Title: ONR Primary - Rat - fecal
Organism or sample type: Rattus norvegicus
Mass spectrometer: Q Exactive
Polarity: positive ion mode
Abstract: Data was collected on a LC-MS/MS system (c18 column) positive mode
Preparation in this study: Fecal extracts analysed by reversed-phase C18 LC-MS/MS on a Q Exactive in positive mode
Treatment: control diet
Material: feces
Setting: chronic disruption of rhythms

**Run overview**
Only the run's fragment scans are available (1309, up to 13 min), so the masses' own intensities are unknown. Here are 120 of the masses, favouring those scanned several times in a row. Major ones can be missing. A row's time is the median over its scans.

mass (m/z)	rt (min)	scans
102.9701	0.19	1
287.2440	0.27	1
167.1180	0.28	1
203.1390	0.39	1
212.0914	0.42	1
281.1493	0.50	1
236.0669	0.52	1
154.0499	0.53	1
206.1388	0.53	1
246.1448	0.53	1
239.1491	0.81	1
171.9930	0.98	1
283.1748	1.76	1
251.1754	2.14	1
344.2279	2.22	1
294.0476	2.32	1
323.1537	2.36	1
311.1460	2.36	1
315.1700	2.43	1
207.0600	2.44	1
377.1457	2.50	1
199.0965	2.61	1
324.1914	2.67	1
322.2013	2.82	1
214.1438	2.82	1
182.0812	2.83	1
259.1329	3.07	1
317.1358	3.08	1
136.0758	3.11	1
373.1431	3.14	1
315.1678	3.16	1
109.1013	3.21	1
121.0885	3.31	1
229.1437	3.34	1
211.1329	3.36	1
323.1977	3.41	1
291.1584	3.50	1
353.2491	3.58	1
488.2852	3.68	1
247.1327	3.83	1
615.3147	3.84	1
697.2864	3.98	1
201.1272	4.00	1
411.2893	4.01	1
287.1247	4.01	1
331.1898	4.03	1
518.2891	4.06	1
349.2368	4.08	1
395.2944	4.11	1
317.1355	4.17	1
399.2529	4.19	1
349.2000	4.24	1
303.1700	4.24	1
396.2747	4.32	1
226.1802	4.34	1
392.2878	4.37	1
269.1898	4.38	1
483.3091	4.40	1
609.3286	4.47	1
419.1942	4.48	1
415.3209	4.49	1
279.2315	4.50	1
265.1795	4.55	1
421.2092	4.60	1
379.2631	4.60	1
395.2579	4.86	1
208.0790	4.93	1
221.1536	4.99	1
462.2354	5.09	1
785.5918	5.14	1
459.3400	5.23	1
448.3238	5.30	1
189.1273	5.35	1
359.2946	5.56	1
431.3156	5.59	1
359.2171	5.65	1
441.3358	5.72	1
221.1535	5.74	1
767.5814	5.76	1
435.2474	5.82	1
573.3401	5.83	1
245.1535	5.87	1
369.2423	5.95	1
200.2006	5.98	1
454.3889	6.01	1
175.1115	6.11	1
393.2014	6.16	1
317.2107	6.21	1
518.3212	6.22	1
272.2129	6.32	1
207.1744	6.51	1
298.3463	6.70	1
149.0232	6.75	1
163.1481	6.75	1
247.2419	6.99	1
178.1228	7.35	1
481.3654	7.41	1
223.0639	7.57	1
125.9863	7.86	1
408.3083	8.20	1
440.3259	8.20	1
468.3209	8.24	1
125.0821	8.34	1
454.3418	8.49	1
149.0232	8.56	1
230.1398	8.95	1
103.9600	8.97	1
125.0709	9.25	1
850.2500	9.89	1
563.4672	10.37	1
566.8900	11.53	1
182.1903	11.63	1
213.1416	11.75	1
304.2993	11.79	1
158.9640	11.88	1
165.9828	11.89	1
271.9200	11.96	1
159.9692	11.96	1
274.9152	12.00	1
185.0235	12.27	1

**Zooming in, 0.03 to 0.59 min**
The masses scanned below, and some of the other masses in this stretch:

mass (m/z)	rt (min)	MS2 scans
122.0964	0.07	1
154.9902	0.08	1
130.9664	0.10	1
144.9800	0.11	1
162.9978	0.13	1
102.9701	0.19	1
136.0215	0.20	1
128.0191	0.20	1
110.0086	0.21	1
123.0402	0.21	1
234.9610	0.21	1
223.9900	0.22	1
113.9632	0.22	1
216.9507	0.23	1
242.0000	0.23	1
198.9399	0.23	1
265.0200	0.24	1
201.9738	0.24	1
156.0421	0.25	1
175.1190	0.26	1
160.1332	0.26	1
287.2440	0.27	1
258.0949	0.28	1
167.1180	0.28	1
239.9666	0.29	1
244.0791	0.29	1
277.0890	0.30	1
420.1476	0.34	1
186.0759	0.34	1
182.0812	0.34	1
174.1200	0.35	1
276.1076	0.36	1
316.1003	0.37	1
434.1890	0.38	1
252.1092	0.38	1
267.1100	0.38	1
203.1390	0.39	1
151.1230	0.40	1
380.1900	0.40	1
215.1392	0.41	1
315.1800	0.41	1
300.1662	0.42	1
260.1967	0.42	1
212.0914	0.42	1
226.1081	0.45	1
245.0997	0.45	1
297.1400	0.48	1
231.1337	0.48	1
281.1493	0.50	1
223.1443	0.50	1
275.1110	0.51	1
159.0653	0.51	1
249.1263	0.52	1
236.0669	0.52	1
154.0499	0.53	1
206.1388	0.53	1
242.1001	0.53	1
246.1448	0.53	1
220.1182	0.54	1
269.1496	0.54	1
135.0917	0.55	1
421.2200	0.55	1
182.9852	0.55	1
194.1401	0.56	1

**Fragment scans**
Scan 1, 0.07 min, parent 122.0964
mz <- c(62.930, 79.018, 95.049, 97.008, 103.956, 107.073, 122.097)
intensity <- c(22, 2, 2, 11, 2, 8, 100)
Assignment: Tentative composition C8H12N+.

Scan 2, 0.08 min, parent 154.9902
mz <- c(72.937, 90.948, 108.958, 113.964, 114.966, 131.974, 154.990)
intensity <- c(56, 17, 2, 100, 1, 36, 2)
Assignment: Reads as inorganic or metal-containing ion. Estimated probability 0.80.

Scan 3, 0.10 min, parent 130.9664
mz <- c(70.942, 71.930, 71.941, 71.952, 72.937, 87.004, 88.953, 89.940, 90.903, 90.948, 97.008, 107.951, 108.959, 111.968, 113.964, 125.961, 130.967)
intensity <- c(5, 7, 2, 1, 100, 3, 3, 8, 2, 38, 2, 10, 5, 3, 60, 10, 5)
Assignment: Reads as inorganic or metal-containing ion. Estimated probability 0.80.

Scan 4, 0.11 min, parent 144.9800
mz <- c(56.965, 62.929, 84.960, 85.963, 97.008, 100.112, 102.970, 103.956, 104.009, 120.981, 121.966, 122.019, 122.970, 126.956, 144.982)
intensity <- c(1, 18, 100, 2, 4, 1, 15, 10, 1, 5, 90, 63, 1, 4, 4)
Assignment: Reads as inorganic or metal-containing ion. Estimated probability 0.80.

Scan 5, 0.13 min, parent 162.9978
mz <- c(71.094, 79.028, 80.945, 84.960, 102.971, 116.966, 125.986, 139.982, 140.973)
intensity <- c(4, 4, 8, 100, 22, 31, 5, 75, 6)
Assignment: Reads as inorganic or metal-containing ion. Estimated probability 0.80.

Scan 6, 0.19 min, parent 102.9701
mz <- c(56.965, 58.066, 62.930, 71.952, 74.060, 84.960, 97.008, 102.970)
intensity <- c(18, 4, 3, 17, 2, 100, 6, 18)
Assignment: Reads as inorganic or metal-containing ion. Estimated probability 0.80.

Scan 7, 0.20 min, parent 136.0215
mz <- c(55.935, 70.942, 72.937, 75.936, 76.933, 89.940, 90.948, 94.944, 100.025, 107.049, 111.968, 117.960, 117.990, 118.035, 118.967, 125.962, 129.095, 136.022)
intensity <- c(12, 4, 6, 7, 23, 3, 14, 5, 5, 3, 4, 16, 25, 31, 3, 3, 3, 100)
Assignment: Reads as inorganic or metal-containing ion. Estimated probability 0.80.

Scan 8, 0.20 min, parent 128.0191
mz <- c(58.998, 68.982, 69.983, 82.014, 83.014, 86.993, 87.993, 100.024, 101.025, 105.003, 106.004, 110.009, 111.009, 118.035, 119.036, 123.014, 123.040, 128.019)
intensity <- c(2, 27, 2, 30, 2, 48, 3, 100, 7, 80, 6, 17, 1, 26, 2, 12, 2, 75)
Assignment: Probably not a sample metabolite as such: magnesium adduct ion, MgC3H6NO3+. Estimated probability 0.73.

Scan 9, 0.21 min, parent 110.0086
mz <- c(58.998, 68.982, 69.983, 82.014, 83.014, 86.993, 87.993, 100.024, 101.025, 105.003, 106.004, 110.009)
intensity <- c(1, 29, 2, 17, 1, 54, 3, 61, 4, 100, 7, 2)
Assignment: Probably not a sample metabolite as such: magnesium adduct ion, MgC3H4NO2+. Estimated probability 0.96.

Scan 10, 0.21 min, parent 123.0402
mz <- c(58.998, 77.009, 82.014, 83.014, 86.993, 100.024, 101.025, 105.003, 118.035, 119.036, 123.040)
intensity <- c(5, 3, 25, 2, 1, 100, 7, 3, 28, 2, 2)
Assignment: Probably not a sample metabolite as such: magnesium adduct ion, MgC4H7N2O+. Estimated probability 0.89.

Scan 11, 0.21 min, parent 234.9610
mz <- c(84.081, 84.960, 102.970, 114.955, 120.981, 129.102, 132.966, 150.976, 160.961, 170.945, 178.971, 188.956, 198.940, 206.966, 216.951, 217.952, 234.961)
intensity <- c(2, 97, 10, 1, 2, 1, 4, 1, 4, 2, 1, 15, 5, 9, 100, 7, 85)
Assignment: Reads as inorganic or metal-containing ion. Estimated probability 0.80.

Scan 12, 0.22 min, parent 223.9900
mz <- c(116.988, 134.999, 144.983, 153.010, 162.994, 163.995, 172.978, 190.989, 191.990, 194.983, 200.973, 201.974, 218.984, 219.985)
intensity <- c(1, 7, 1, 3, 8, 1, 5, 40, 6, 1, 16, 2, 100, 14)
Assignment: Reads as metal adduct ion. Estimated probability 0.58.

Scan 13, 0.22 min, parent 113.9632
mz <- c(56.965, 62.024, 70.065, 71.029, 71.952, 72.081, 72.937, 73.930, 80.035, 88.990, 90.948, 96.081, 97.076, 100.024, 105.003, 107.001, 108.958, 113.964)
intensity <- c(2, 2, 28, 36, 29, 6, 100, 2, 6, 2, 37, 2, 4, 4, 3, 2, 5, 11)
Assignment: Probably not a sample metabolite as such: iron adduct ion, FeC2H4NO+. Estimated probability 0.97.

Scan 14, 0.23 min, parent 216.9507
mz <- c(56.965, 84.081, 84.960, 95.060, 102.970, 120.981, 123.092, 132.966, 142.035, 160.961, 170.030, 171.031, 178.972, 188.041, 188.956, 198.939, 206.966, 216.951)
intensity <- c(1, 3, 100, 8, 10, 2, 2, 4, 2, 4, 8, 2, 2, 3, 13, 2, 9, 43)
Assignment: Reads as inorganic or metal-containing ion. This scan alone may not settle the call. Estimated probability 0.78.

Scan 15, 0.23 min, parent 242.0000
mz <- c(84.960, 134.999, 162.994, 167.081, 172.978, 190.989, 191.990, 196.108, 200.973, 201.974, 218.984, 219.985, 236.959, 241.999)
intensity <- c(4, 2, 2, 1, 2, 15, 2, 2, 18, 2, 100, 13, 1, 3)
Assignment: Reads as inorganic or metal-containing ion. Estimated probability 0.80.

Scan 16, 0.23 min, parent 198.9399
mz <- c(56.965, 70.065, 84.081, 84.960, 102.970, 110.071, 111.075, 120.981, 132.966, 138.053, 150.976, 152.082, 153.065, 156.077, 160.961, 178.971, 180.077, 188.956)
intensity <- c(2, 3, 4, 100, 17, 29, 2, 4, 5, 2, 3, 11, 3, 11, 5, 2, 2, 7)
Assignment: Probably not a sample metabolite as such: calcium adduct ion, CaCH3O9+. Estimated probability 0.62.

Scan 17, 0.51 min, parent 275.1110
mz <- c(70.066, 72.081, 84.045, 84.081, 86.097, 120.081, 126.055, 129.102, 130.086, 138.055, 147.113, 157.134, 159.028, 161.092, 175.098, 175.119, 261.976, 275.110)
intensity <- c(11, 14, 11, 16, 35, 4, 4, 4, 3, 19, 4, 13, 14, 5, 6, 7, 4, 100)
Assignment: Tentative composition C11H16N4NaO3+. Another ion of the same compound would help confirm this. Estimated probability 0.72.

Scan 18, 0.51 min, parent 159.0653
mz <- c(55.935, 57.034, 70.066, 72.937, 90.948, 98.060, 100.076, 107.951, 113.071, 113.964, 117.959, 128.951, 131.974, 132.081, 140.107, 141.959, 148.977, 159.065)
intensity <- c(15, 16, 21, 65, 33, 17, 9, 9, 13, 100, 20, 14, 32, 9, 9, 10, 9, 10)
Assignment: Small ions: 113.071 C5H9N2O+, 98.060 C5H8NO+, 57.034 C3H5O+.

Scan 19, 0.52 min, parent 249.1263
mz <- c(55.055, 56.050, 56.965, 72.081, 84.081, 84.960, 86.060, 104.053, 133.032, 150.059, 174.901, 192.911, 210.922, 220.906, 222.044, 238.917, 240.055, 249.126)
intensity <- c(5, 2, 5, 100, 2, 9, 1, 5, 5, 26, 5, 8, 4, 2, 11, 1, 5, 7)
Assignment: Fragments: 150.059 C5H12NO2S+, 72.081 C4H10N+. Tentatively CSCCC(NC(=O)C(N)C(C)C)C(=O)O or a related isomer (C10H20N2O3S, [M+H]+). Estimated probability 0.67. Class: Carboxylic acids and derivatives.
Structure candidates for C10H20N2O3S [M+H]+, most likely first: 0.49 CSCCC(NC(=O)C(N)C(C)C)C(=O)O; 0.51 not listed

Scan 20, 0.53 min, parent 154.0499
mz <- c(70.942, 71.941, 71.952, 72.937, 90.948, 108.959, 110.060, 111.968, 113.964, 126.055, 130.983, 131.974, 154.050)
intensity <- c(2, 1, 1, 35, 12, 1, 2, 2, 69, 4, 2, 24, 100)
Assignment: Reads as inorganic or metal-containing ion. Estimated probability 0.80.

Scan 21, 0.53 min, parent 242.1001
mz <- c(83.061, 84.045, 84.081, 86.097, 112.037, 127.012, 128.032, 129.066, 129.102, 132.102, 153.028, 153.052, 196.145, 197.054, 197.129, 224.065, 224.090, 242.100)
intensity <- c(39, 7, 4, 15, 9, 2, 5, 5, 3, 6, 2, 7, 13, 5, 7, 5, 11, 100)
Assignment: Assigned ions: 224.090 C9H15NNaO4+, 112.037 C3H7NNaO2+, 86.097 C5H12N+, 84.045 C4H6NO+. Ion formula C9H17NNaO5+; adduct and structure open. Estimated probability 0.99.

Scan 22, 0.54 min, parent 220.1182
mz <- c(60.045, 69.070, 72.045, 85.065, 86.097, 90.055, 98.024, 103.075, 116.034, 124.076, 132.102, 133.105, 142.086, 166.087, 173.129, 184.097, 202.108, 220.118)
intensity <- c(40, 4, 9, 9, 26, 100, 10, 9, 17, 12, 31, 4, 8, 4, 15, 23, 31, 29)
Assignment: Fragments: 202.108 C9H16NO4+, 184.097 C9H14NO3+, 124.076 C7H10NO+, 116.034 C4H6NO3+, 90.055 C3H8NO2+, 86.097 C5H12N+. C9H17NO5, [M+H]+: pantothenic acid or an isomer (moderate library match). CC(C)(CO)C(O)C(=O)NCCC(=O)O. Belongs to Organic oxygen compounds / Organooxygen compounds.

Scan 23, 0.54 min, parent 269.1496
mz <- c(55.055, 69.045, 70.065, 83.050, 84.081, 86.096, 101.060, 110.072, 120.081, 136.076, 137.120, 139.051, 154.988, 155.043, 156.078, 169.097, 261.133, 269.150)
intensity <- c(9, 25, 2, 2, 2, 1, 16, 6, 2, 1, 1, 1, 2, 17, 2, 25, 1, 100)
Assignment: Tentative composition C13H21N2O4+. Another ion of the same compound would help confirm this. Estimated probability 0.80.

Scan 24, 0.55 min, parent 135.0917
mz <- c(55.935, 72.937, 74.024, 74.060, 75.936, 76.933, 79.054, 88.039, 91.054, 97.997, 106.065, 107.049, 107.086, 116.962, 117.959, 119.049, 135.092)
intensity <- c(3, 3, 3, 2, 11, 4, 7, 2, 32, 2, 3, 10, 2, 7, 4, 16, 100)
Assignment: Assigned ions: 106.065 C7H8N+, 91.054 C7H7+, 79.054 C6H7+. Ion formula C8H11N2+; adduct and structure open.

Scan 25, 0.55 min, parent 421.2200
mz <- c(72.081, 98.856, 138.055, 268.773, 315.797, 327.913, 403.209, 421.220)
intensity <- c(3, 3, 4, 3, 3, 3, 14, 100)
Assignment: Tentative composition C21H34NaO7+. This scan alone may not settle the call.

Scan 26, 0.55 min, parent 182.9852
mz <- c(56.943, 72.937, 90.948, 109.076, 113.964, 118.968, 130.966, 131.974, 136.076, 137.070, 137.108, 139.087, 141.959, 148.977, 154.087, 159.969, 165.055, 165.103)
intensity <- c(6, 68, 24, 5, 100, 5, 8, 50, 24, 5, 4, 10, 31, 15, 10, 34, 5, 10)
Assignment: Probably not a sample metabolite as such: iron adduct ion, FeC5H7N2O2+. Estimated probability 0.94.

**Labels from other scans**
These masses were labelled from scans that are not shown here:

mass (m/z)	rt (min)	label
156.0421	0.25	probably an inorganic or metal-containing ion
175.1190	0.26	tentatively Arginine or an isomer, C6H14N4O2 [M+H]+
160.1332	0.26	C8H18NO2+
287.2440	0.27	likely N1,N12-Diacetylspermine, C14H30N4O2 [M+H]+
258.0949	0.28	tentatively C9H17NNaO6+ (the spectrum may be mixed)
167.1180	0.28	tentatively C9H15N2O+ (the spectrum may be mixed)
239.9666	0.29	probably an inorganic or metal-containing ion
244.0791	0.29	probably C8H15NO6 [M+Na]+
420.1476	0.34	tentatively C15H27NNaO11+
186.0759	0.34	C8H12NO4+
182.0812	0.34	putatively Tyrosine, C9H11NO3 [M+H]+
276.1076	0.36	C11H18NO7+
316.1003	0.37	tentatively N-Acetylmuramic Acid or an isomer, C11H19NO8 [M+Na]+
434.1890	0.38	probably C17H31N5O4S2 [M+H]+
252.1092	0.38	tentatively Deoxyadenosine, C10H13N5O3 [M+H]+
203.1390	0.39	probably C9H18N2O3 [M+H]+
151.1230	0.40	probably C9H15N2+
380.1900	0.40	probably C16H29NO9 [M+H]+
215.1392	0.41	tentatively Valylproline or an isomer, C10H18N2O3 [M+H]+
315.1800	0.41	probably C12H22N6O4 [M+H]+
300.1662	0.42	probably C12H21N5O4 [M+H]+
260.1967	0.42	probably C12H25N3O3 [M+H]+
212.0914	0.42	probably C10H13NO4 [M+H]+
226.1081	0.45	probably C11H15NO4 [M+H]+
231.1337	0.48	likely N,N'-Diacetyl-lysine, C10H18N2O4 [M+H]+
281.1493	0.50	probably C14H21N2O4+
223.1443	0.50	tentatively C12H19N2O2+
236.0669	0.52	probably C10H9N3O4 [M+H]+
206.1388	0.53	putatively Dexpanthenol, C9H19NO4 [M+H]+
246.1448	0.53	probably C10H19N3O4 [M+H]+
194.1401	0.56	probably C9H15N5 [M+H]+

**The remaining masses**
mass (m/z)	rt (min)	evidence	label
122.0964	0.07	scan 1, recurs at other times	tentatively C8H12N+ (perhaps background, or a peak's tail)
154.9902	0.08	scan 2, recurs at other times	probably an inorganic or metal-containing ion (perhaps background, or a peak's tail)
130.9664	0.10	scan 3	probably an inorganic or metal-containing ion
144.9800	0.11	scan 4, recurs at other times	probably an inorganic or metal-containing ion (perhaps background, or a peak's tail)
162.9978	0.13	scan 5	probably an inorganic or metal-containing ion
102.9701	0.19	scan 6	probably an inorganic or metal-containing ion
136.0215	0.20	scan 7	probably an inorganic or metal-containing ion
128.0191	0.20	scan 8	probably a magnesium adduct ion
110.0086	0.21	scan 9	probably a magnesium adduct ion
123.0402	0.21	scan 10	probably a magnesium adduct ion
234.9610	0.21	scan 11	probably an inorganic or metal-containing ion
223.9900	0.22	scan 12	probably a metal adduct ion
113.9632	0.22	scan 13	probably an iron adduct ion
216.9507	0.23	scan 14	probably an inorganic or metal-containing ion
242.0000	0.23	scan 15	probably an inorganic or metal-containing ion
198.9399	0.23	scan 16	probably a calcium adduct ion
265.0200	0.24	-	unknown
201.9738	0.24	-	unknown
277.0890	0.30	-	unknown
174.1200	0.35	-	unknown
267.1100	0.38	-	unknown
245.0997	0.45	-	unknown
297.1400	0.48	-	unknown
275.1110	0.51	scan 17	tentatively C11H16N4NaO3+
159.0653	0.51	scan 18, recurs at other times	unknown (perhaps background, or a peak's tail)
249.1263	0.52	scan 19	tentatively CSCCC(NC(=O)C(N)C(C)C)C(=O)O or an isomer, C10H20N2O3S [M+H]+
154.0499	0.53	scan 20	probably an inorganic or metal-containing ion
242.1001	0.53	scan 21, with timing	probably [M+Na]+ of the molecule that gives 220.1182 (tentatively pantothenic acid or an isomer)
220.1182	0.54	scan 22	tentatively pantothenic acid or an isomer, C9H17NO5 [M+H]+
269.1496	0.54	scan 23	tentatively C13H21N2O4+
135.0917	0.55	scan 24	probably C8H11N2+
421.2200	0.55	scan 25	tentatively C21H34NaO7+
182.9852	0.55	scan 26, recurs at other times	probably an iron adduct ion (perhaps background, or a peak's tail)

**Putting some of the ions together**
- At 0.54 min, 2 masses probably come from one molecule, tentatively pantothenic acid or an isomer (C9H17NO5): 220.1182 [M+H]+ and 242.1001 [M+Na]+.